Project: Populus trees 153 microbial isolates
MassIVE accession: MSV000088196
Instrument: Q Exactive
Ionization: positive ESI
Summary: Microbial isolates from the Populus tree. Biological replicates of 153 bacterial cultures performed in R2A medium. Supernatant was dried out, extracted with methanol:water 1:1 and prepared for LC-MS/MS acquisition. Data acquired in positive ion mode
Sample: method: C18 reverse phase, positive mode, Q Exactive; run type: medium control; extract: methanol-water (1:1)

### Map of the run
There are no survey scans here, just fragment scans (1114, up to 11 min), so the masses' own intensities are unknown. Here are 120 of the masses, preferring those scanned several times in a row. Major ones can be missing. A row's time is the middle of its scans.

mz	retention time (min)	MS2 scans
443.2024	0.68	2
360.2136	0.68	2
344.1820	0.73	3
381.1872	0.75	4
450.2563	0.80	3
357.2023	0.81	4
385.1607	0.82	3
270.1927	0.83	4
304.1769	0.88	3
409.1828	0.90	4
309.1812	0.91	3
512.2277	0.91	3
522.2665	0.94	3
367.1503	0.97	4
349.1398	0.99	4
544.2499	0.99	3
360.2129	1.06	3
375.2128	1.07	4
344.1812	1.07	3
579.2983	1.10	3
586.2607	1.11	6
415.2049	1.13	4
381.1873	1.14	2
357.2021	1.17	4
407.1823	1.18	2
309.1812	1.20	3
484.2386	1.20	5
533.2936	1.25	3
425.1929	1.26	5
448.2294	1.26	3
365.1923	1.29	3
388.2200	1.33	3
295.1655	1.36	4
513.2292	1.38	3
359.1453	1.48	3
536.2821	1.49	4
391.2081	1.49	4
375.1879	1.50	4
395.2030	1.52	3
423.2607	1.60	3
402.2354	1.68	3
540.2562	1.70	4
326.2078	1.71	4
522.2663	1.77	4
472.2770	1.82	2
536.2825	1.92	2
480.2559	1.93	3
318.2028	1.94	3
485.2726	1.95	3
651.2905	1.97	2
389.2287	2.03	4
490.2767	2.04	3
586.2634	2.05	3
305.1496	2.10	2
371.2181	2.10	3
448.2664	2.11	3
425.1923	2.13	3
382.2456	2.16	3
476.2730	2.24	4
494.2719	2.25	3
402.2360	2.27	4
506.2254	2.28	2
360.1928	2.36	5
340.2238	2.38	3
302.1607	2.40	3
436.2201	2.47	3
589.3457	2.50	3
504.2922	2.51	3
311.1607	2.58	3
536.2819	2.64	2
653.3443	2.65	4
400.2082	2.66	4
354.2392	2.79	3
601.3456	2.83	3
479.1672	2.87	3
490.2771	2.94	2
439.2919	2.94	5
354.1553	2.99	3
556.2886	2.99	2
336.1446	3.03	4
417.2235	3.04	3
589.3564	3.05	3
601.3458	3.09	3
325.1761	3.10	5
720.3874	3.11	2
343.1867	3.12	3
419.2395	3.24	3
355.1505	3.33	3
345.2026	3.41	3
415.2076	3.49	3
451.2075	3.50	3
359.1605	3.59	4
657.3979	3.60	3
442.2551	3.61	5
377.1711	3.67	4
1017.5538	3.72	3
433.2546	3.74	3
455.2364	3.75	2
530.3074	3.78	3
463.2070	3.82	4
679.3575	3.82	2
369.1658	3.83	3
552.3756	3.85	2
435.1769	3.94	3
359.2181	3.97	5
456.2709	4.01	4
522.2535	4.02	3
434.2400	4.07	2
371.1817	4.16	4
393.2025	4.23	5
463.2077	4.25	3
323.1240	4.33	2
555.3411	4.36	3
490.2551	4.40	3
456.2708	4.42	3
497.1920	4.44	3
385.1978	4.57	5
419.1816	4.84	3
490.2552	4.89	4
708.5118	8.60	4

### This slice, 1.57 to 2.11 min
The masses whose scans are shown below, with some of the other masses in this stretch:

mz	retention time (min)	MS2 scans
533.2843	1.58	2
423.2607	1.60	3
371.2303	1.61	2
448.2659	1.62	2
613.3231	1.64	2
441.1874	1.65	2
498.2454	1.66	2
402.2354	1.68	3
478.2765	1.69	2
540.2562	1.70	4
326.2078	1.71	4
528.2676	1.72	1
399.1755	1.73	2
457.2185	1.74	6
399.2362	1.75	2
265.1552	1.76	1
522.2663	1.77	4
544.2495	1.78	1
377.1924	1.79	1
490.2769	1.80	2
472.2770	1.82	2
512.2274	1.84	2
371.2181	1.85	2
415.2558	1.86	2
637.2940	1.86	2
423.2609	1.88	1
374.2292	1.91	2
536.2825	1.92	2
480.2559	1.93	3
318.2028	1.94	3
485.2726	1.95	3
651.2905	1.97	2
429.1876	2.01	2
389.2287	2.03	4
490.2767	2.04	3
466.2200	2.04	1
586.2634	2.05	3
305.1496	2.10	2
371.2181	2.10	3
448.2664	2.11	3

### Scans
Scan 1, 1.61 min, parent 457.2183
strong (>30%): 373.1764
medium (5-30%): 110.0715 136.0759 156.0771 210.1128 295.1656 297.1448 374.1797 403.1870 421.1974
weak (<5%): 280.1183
Likely formula C21H32N2O9 ([M+H]+, ion C21H33N2O9+). A better scan would help confirm this. (p = 0.87).
Peak formulas, by exact mass:
m/z 136.0759 C8H10NO+
m/z 210.1128 C11H16NO3+
m/z 280.1183 C14H18NO5+
m/z 295.1656 C15H23N2O4+
m/z 297.1448 C14H21N2O5+
m/z 373.1764 C20H25N2O5+
m/z 403.1870 C21H27N2O6+ (3 H2O lost)
m/z 421.1974 C21H29N2O7+ (2 H2O lost)

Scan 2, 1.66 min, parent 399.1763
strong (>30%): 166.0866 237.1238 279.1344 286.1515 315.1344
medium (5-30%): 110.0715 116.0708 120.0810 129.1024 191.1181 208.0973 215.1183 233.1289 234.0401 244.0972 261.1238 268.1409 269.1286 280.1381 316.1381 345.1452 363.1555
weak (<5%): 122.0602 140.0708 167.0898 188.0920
Likely formula C18H26N2O8 ([M+H]+, ion C18H27N2O8+). (p = 0.99).
Peak formulas, by exact mass:
m/z 116.0708 C5H10NO2+
m/z 122.0602 C7H8NO+
m/z 140.0708 C7H10NO2+
m/z 166.0866 C9H12NO2+
m/z 188.0920 C8H14NO4+
m/z 191.1181 C11H15N2O+
m/z 208.0973 C11H14NO3+
m/z 215.1183 C13H15N2O+
m/z 233.1289 C13H17N2O2+
m/z 237.1238 C12H17N2O3+
m/z 261.1238 C14H17N2O3+
m/z 269.1286 C16H17N2O2+
m/z 279.1344 C14H19N2O4+
m/z 286.1515 C13H22N2O5+•
m/z 315.1344 C17H19N2O4+
m/z 345.1452 C18H21N2O5+ (3 H2O lost)
m/z 363.1555 C18H23N2O6+ (2 H2O lost)

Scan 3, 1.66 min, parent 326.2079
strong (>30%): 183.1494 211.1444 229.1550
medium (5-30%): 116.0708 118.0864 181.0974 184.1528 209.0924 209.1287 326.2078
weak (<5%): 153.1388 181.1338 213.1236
Likely formula C16H27N3O4 ([M+H]+, ion C16H28N3O4+). (p = 0.96).
Peak formulas, by exact mass:
m/z 116.0708 C5H10NO2+
m/z 118.0864 C5H12NO2+
m/z 153.1388 C9H17N2+
m/z 181.0974 C9H13N2O2+
m/z 181.1338 C10H17N2O+
m/z 183.1494 C10H19N2O+
m/z 209.0924 C10H13N2O3+
m/z 209.1287 C11H17N2O2+
m/z 211.1444 C11H19N2O2+
m/z 213.1236 C10H17N2O3+
m/z 229.1550 C11H21N2O3+ (C5H7NO lost)
m/z 326.2078 precursor
Candidates for C16H27N3O4 [M+H]+, with the chance of each:
0.47 Pro-Ile-Pro, CCC(C)C(NC(=O)C1CCCN1)C(=O)N1CCCC1C(=O)O
0.14 Pro-Leu-Pro, CC(C)CC(NC(=O)C1CCCN1)C(=O)N1CCCC1C(=O)O
0.39 not listed

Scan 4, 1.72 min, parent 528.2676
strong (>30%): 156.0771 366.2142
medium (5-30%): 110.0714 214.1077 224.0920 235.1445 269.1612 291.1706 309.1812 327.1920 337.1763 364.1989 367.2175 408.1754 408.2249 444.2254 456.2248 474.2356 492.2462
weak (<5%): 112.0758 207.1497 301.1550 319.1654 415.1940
Likely formula C23H37N5O9 ([M+H]+, ion C23H38N5O9+). (p = 0.80).
Peak formulas, by exact mass:
m/z 110.0714 C5H8N3+
m/z 156.0771 C6H10N3O2+
m/z 207.1497 C12H19N2O+
m/z 214.1077 C10H16NO4+
m/z 224.0920 C11H14NO4+
m/z 235.1445 C13H19N2O2+
m/z 269.1612 C12H21N4O3+
m/z 291.1706 C16H23N2O3+
m/z 301.1550 C17H21N2O3+
m/z 309.1812 C16H25N2O4+
m/z 319.1654 C17H23N2O4+
m/z 327.1920 C16H27N2O5+
m/z 337.1763 C17H25N2O5+
m/z 364.1989 C17H26N5O4+
m/z 366.2142 C17H28N5O4+
m/z 408.1754 C19H26N3O7+
m/z 408.2249 C19H30N5O5+
m/z 444.2254 C22H30N5O5+
m/z 474.2356 C23H32N5O6+ (3 H2O lost)
m/z 492.2462 C23H34N5O7+ (2 H2O lost)

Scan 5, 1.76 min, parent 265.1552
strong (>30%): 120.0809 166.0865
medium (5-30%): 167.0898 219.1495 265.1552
[M+H]+ of C14H20N2O3; a weak lead is 2-(5-aminopentanoylamino)-3-phenylpropanoic acid, NCCCCC(=O)NC(Cc1ccccc1)C(=O)O or something close to it. (p = 0.51).
Peak formulas, by exact mass:
m/z 166.0865 C9H12NO2+ (C5H9NO lost)
m/z 219.1495 C13H19N2O+ (CH2O2 lost)
m/z 265.1552 precursor
Candidates for C14H20N2O3 [M+H]+, with the chance of each:
0.13 2-(5-aminopentanoylamino)-3-phenylpropanoic acid, NCCCCC(=O)NC(Cc1ccccc1)C(=O)O
0.11 2-(4-aminopentanoylamino)-3-phenylpropanoic acid, CC(N)CCC(=O)NC(Cc1ccccc1)C(=O)O
0.04 2-[(4-amino-2-methylbutanoyl)amino]-3-phenylpropanoic acid, CC(CCN)C(=O)NC(Cc1ccccc1)C(=O)O
0.72 not listed

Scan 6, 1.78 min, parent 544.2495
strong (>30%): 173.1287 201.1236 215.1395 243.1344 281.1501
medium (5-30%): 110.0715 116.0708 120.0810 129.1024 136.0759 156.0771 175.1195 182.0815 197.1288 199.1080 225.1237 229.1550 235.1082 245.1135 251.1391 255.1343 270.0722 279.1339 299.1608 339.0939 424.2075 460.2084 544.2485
Tentative composition C24H38N3O11+. (p = 0.88).
Peak formulas, by exact mass:
m/z 110.0715 C5H8N3+
m/z 116.0708 C5H10NO2+
m/z 136.0759 C8H10NO+
m/z 156.0771 C6H10N3O2+
m/z 173.1287 C8H17N2O2+
m/z 182.0815 C9H12NO3+
m/z 197.1288 C10H17N2O2+
m/z 199.1080 C9H15N2O3+
m/z 201.1236 C9H17N2O3+
m/z 215.1395 C10H19N2O3+
m/z 225.1237 C11H17N2O3+
m/z 229.1550 C11H21N2O3+
m/z 235.1082 C12H15N2O3+
m/z 243.1344 C11H19N2O4+
m/z 245.1135 C10H17N2O5+
m/z 251.1391 C13H19N2O3+
m/z 255.1343 C12H19N2O4+
m/z 270.0722 C10H12N3O6+
m/z 279.1339 C14H19N2O4+
m/z 281.1501 C14H21N2O4+
m/z 299.1608 C14H23N2O5+
m/z 339.0939 C15H17NO8+•
m/z 424.2075 C20H30N3O7+
m/z 460.2084 C23H30N3O7+
m/z 544.2485 precursor

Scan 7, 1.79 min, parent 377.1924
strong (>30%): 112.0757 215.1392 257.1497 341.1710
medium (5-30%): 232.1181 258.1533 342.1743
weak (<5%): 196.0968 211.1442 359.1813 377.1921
Likely formula C16H28N2O8 ([M+H]+, ion C16H29N2O8+). (p = 0.77).
Peak formulas, by exact mass:
m/z 112.0757 C6H10NO+
m/z 196.0968 C10H14NO3+
m/z 211.1442 C11H19N2O2+
m/z 215.1392 C10H19N2O3+
m/z 232.1181 C10H18NO5+
m/z 257.1497 C12H21N2O4+
m/z 341.1710 C16H25N2O6+ (2 H2O lost)
m/z 359.1813 C16H27N2O7+ (H2O lost)
m/z 377.1921 precursor

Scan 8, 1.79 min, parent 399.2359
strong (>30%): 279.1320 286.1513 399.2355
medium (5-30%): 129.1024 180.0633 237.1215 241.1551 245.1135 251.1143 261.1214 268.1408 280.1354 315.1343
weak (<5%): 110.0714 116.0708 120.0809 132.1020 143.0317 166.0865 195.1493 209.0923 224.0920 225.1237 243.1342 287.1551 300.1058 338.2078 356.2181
Tentative composition C17H31N6O5+. (p = 0.64).
Peak formulas, by exact mass:
m/z 110.0714 C5H8N3+
m/z 116.0708 C5H10NO2+
m/z 132.1020 C6H14NO2+
m/z 166.0865 C9H12NO2+
m/z 195.1493 C11H19N2O+
m/z 209.0923 C10H13N2O3+
m/z 224.0920 C11H14NO4+
m/z 225.1237 C11H17N2O3+
m/z 237.1215 C10H15N5O2+•
m/z 241.1551 C12H21N2O3+
m/z 243.1342 C11H19N2O4+
m/z 245.1135 C10H17N2O5+
m/z 251.1143 C11H15N4O3+
m/z 268.1408 C11H18N5O3+
m/z 279.1320 C12H17N5O3+•
m/z 286.1513 C11H20N5O4+
m/z 399.2355 precursor

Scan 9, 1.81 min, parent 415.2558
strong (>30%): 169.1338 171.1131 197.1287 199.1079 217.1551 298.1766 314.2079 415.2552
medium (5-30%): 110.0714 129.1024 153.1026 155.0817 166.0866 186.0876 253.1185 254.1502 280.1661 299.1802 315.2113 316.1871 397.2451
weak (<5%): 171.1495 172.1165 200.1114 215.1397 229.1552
Likely formula C19H34N4O6 ([M+H]+, ion C19H35N4O6+). (p = 0.99). Class: Polypeptides.
Peak formulas, by exact mass:
m/z 110.0714 C5H8N3+
m/z 153.1026 C8H13N2O+
m/z 155.0817 C7H11N2O2+
m/z 166.0866 C9H12NO2+
m/z 169.1338 C9H17N2O+
m/z 171.1131 C8H15N2O2+
m/z 171.1495 C9H19N2O+
m/z 186.0876 C7H12N3O3+
m/z 197.1287 C10H17N2O2+
m/z 199.1079 C9H15N2O3+
m/z 215.1397 C10H19N2O3+
m/z 217.1551 C10H21N2O3+
m/z 229.1552 C11H21N2O3+
m/z 253.1185 C12H17N2O4+
m/z 254.1502 C12H20N3O3+
m/z 280.1661 C14H22N3O3+
m/z 298.1766 C14H24N3O4+
m/z 314.2079 C15H28N3O4+
m/z 316.1871 C14H26N3O5+ (C5H9NO lost)
m/z 397.2451 C19H33N4O5+ (H2O lost)
m/z 415.2552 precursor
Candidates for C19H34N4O6 [M+H]+, with the chance of each:
0.18 CC(C)C(NC(=O)C(NC(=O)C1CCCN1C(=O)C(N)C(C)O)C(C)C)C(=O)O (in silico)
0.82 not listed

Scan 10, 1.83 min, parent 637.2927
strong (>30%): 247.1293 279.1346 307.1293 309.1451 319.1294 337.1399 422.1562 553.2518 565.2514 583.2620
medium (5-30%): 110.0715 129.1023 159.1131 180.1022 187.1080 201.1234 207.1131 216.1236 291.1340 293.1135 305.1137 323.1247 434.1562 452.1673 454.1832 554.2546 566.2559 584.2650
Mass differences fit 3 H2O to 583.2620. Low-mass fragments fit 159.1131 C7H15N2O2+, 110.0715 C5H8N3+. Formula: undetermined. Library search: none.

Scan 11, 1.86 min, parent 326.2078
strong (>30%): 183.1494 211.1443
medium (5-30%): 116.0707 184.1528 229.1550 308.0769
Likely formula C16H27N3O4 ([M+H]+, ion C16H28N3O4+). (p = 0.98).
Peak formulas, by exact mass:
m/z 116.0707 C5H10NO2+
m/z 183.1494 C10H19N2O+
m/z 211.1443 C11H19N2O2+
m/z 229.1550 C11H21N2O3+ (C5H7NO lost)
Candidates for C16H27N3O4 [M+H]+, with the chance of each:
0.47 Pro-Ile-Pro, CCC(C)C(NC(=O)C1CCCN1)C(=O)N1CCCC1C(=O)O
0.14 Pro-Leu-Pro, CC(C)CC(NC(=O)C1CCCN1)C(=O)N1CCCC1C(=O)O
0.39 not listed

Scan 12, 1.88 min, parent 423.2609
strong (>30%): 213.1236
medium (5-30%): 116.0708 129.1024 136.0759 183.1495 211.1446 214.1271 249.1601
Likely formula C21H34N4O5 ([M+H]+, ion C21H35N4O5+). (p = 0.98). Class: Polypeptides.
Peak formulas, by exact mass:
m/z 116.0708 C5H10NO2+
m/z 136.0759 C8H10NO+
m/z 183.1495 C10H19N2O+
m/z 211.1446 C11H19N2O2+
m/z 213.1236 C10H17N2O3+
m/z 249.1601 C14H21N2O2+
Candidates for C21H34N4O5 [M+H]+, with the chance of each:
0.07 CCC(C)C(NC(=O)C1CCCN1)C(=O)N1CCCC1C(=O)N1CCCC1C(=O)O (in silico)
0.05 CC(C)CC(NC(=O)C1CCCN1)C(=O)N1CCCC1C(=O)N1CCCC1C(=O)O (in silico)
0.88 not listed

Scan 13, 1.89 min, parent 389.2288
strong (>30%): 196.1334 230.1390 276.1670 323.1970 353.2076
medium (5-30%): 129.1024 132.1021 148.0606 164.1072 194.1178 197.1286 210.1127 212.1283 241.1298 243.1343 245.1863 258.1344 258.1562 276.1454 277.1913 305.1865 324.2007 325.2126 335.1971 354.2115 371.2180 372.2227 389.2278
Likely formula C18H32N2O7 ([M+H]+, ion C18H33N2O7+). (p = 0.91).
Peak formulas, by exact mass:
m/z 132.1021 C6H14NO2+
m/z 148.0606 C5H10NO4+
m/z 164.1072 C10H14NO+
m/z 194.1178 C11H16NO2+
m/z 196.1334 C11H18NO2+
m/z 197.1286 C10H17N2O2+
m/z 210.1127 C11H16NO3+
m/z 212.1283 C11H18NO3+
m/z 230.1390 C11H20NO4+
m/z 243.1343 C11H19N2O4+
m/z 245.1863 C12H25N2O3+
m/z 258.1344 C12H20NO5+
m/z 276.1454 C12H22NO6+
m/z 277.1913 C16H25N2O2+
m/z 305.1865 C17H25N2O3+
m/z 323.1970 C17H27N2O4+
m/z 325.2126 C17H29N2O4+ (CH2O2 + H2O lost)
m/z 335.1971 C18H27N2O4+ (3 H2O lost)
m/z 353.2076 C18H29N2O5+ (2 H2O lost)
m/z 371.2180 C18H31N2O6+ (H2O lost)
m/z 389.2278 precursor

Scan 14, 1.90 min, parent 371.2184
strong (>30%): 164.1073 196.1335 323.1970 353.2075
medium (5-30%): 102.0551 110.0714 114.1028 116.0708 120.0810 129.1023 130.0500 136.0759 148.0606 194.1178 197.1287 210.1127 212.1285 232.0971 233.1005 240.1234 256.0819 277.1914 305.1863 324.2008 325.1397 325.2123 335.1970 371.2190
Tentative composition C18H31N2O6+. (p = 0.56).
Peak formulas, by exact mass:
m/z 102.0551 C4H8NO2+
m/z 116.0708 C5H10NO2+
m/z 130.0500 C5H8NO3+
m/z 136.0759 C8H10NO+
m/z 148.0606 C5H10NO4+
m/z 164.1073 C10H14NO+
m/z 194.1178 C11H16NO2+
m/z 196.1335 C11H18NO2+
m/z 197.1287 C10H17N2O2+
m/z 210.1127 C11H16NO3+
m/z 212.1285 C11H18NO3+
m/z 240.1234 C12H18NO4+
m/z 256.0819 C11H14NO6+
m/z 277.1914 C16H25N2O2+ (C2H6O4 lost)
m/z 305.1863 C17H25N2O3+
m/z 323.1970 C17H27N2O4+ (CH4O2 lost)
m/z 325.2123 C17H29N2O4+ (CH2O2 lost)
m/z 335.1970 C18H27N2O4+ (2 H2O lost)
m/z 353.2075 C18H29N2O5+ (H2O lost)
m/z 371.2190 precursor

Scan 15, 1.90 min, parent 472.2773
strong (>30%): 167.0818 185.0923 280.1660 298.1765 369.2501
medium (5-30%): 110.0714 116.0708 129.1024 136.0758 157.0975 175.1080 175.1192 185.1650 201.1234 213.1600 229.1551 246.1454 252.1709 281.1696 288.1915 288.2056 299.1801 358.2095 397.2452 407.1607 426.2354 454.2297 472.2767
Likely formula C21H37N5O7 ([M+H]+, ion C21H38N5O7+). (p = 0.96).
Peak formulas, by exact mass:
m/z 110.0714 C5H8N3+
m/z 116.0708 C5H10NO2+
m/z 136.0758 C8H10NO+
m/z 157.0975 C7H13N2O2+
m/z 167.0818 C8H11N2O2+
m/z 175.1080 C7H15N2O3+
m/z 175.1192 C6H15N4O2+
m/z 185.0923 C8H13N2O3+
m/z 185.1650 C10H21N2O+
m/z 201.1234 C9H17N2O3+
m/z 213.1600 C11H21N2O2+
m/z 229.1551 C11H21N2O3+
m/z 246.1454 C10H20N3O4+
m/z 252.1709 C13H22N3O2+
m/z 280.1660 C14H22N3O3+
m/z 288.1915 C13H26N3O4+
m/z 298.1765 C14H24N3O4+
m/z 358.2095 C15H28N5O5+
m/z 369.2501 C18H33N4O4+
m/z 397.2452 C19H33N4O5+ (C2H5NO2 lost)
m/z 426.2354 C19H32N5O6+ (C2H6O lost)
m/z 472.2767 precursor

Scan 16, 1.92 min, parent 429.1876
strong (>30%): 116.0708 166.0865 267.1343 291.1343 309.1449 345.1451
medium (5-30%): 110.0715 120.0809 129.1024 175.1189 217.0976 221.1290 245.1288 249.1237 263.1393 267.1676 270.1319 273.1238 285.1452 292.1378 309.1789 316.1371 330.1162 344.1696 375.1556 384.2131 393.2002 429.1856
Likely formula C19H28N2O9 ([M+H]+, ion C19H29N2O9+). (p = 0.93).
Peak formulas, by exact mass:
m/z 116.0708 C5H10NO2+
m/z 166.0865 C9H12NO2+
m/z 217.0976 C12H13N2O2+
m/z 221.1290 C12H17N2O2+
m/z 245.1288 C14H17N2O2+
m/z 249.1237 C13H17N2O3+
m/z 263.1393 C14H19N2O3+
m/z 267.1343 C13H19N2O4+
m/z 285.1452 C13H21N2O5+
m/z 291.1343 C15H19N2O4+
m/z 309.1449 C15H21N2O5+
m/z 344.1696 C16H26NO7+ (C3H3NO2 lost)
m/z 345.1451 C18H21N2O5+
m/z 375.1556 C19H23N2O6+ (3 H2O lost)
m/z 429.1856 precursor

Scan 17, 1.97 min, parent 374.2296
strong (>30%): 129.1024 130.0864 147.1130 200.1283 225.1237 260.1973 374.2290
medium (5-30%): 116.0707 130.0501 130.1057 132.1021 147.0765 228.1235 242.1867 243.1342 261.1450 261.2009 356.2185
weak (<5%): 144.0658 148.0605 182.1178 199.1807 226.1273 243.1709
Likely formula C17H31N3O6 ([M+H]+, ion C17H32N3O6+). (p = 0.99).
Peak formulas, by exact mass:
m/z 116.0707 C5H10NO2+
m/z 130.0501 C5H8NO3+
m/z 130.0864 C6H12NO2+
m/z 132.1021 C6H14NO2+
m/z 144.0658 C6H10NO3+
m/z 147.0765 C5H11N2O3+
m/z 147.1130 C6H15N2O2+
m/z 148.0605 C5H10NO4+
m/z 182.1178 C10H16NO2+
m/z 199.1807 C11H23N2O+
m/z 200.1283 C10H18NO3+
m/z 225.1237 C11H17N2O3+
m/z 228.1235 C11H18NO4+
m/z 242.1867 C12H24N3O2+
m/z 243.1342 C11H19N2O4+
m/z 243.1709 C12H23N2O3+
m/z 260.1973 C12H26N3O3+
m/z 261.1450 C11H21N2O5+
m/z 356.2185 C17H30N3O5+ (H2O lost)
m/z 374.2290 precursor

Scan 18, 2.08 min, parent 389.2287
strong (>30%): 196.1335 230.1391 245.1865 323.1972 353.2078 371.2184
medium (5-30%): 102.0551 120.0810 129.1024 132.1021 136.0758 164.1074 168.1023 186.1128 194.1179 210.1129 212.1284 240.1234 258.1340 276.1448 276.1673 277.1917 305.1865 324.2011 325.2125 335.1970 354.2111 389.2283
Likely formula C18H32N2O7 ([M+H]+, ion C18H33N2O7+). (p = 0.91).
Peak formulas, by exact mass:
m/z 102.0551 C4H8NO2+
m/z 132.1021 C6H14NO2+
m/z 136.0758 C8H10NO+
m/z 164.1074 C10H14NO+
m/z 168.1023 C9H14NO2+
m/z 186.1128 C9H16NO3+
m/z 194.1179 C11H16NO2+
m/z 196.1335 C11H18NO2+
m/z 210.1129 C11H16NO3+
m/z 212.1284 C11H18NO3+
m/z 230.1391 C11H20NO4+
m/z 240.1234 C12H18NO4+
m/z 245.1865 C12H25N2O3+
m/z 258.1340 C12H20NO5+
m/z 276.1448 C12H22NO6+
m/z 277.1917 C16H25N2O2+
m/z 305.1865 C17H25N2O3+
m/z 323.1972 C17H27N2O4+
m/z 325.2125 C17H29N2O4+ (CH2O2 + H2O lost)
m/z 335.1970 C18H27N2O4+ (3 H2O lost)
m/z 353.2078 C18H29N2O5+ (2 H2O lost)
m/z 371.2184 C18H31N2O6+ (H2O lost)
m/z 389.2283 precursor

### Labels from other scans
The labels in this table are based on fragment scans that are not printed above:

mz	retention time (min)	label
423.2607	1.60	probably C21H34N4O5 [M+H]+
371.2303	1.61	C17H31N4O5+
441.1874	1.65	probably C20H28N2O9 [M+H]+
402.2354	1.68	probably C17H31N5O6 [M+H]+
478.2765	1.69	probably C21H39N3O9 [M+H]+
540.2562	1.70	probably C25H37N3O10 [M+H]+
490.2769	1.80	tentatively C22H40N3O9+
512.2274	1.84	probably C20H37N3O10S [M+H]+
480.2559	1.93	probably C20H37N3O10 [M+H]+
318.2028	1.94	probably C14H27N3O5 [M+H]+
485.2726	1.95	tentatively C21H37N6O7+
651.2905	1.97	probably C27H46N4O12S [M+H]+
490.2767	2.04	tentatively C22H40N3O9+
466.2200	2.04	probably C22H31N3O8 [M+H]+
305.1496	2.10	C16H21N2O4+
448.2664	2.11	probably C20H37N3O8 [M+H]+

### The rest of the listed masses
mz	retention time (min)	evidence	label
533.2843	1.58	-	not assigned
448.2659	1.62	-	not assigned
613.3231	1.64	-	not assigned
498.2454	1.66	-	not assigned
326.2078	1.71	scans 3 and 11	probably C16H27N3O4 [M+H]+
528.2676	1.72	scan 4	probably C23H37N5O9 [M+H]+
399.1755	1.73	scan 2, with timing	probably C18H26N2O8 [M+H]+, though it may just be [M+Na]+ of the molecule that gives 377.1924 (C16H28N2O8)
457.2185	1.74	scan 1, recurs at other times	probably C21H32N2O9 [M+H]+ (perhaps background, or a peak's tail)
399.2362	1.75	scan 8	tentatively C17H31N6O5+
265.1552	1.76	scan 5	tentatively 2-(5-aminopentanoylamino)-3-phenylpropanoic acid or an isomer, C14H20N2O3 [M+H]+
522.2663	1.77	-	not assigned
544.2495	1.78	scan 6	tentatively C24H38N3O11+
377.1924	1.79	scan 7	probably C16H28N2O8 [M+H]+
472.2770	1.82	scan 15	probably C21H37N5O7 [M+H]+
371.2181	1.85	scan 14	tentatively C18H31N2O6+
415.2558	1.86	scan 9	probably C19H34N4O6 [M+H]+
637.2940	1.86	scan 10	not assigned
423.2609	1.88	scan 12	probably C21H34N4O5 [M+H]+
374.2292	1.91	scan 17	probably C17H31N3O6 [M+H]+
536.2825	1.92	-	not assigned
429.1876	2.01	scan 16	probably C19H28N2O9 [M+H]+
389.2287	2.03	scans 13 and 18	probably C18H32N2O7 [M+H]+
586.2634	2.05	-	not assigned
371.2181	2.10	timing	probably [M+H-H2O]+ of the molecule that gives 389.2287 (C18H32N2O7)

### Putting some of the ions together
- At 2.03 min, 2 masses probably come from one molecule, C18H32N2O7: 389.2287 [M+H]+ and 371.2181 [M+H-H2O]+.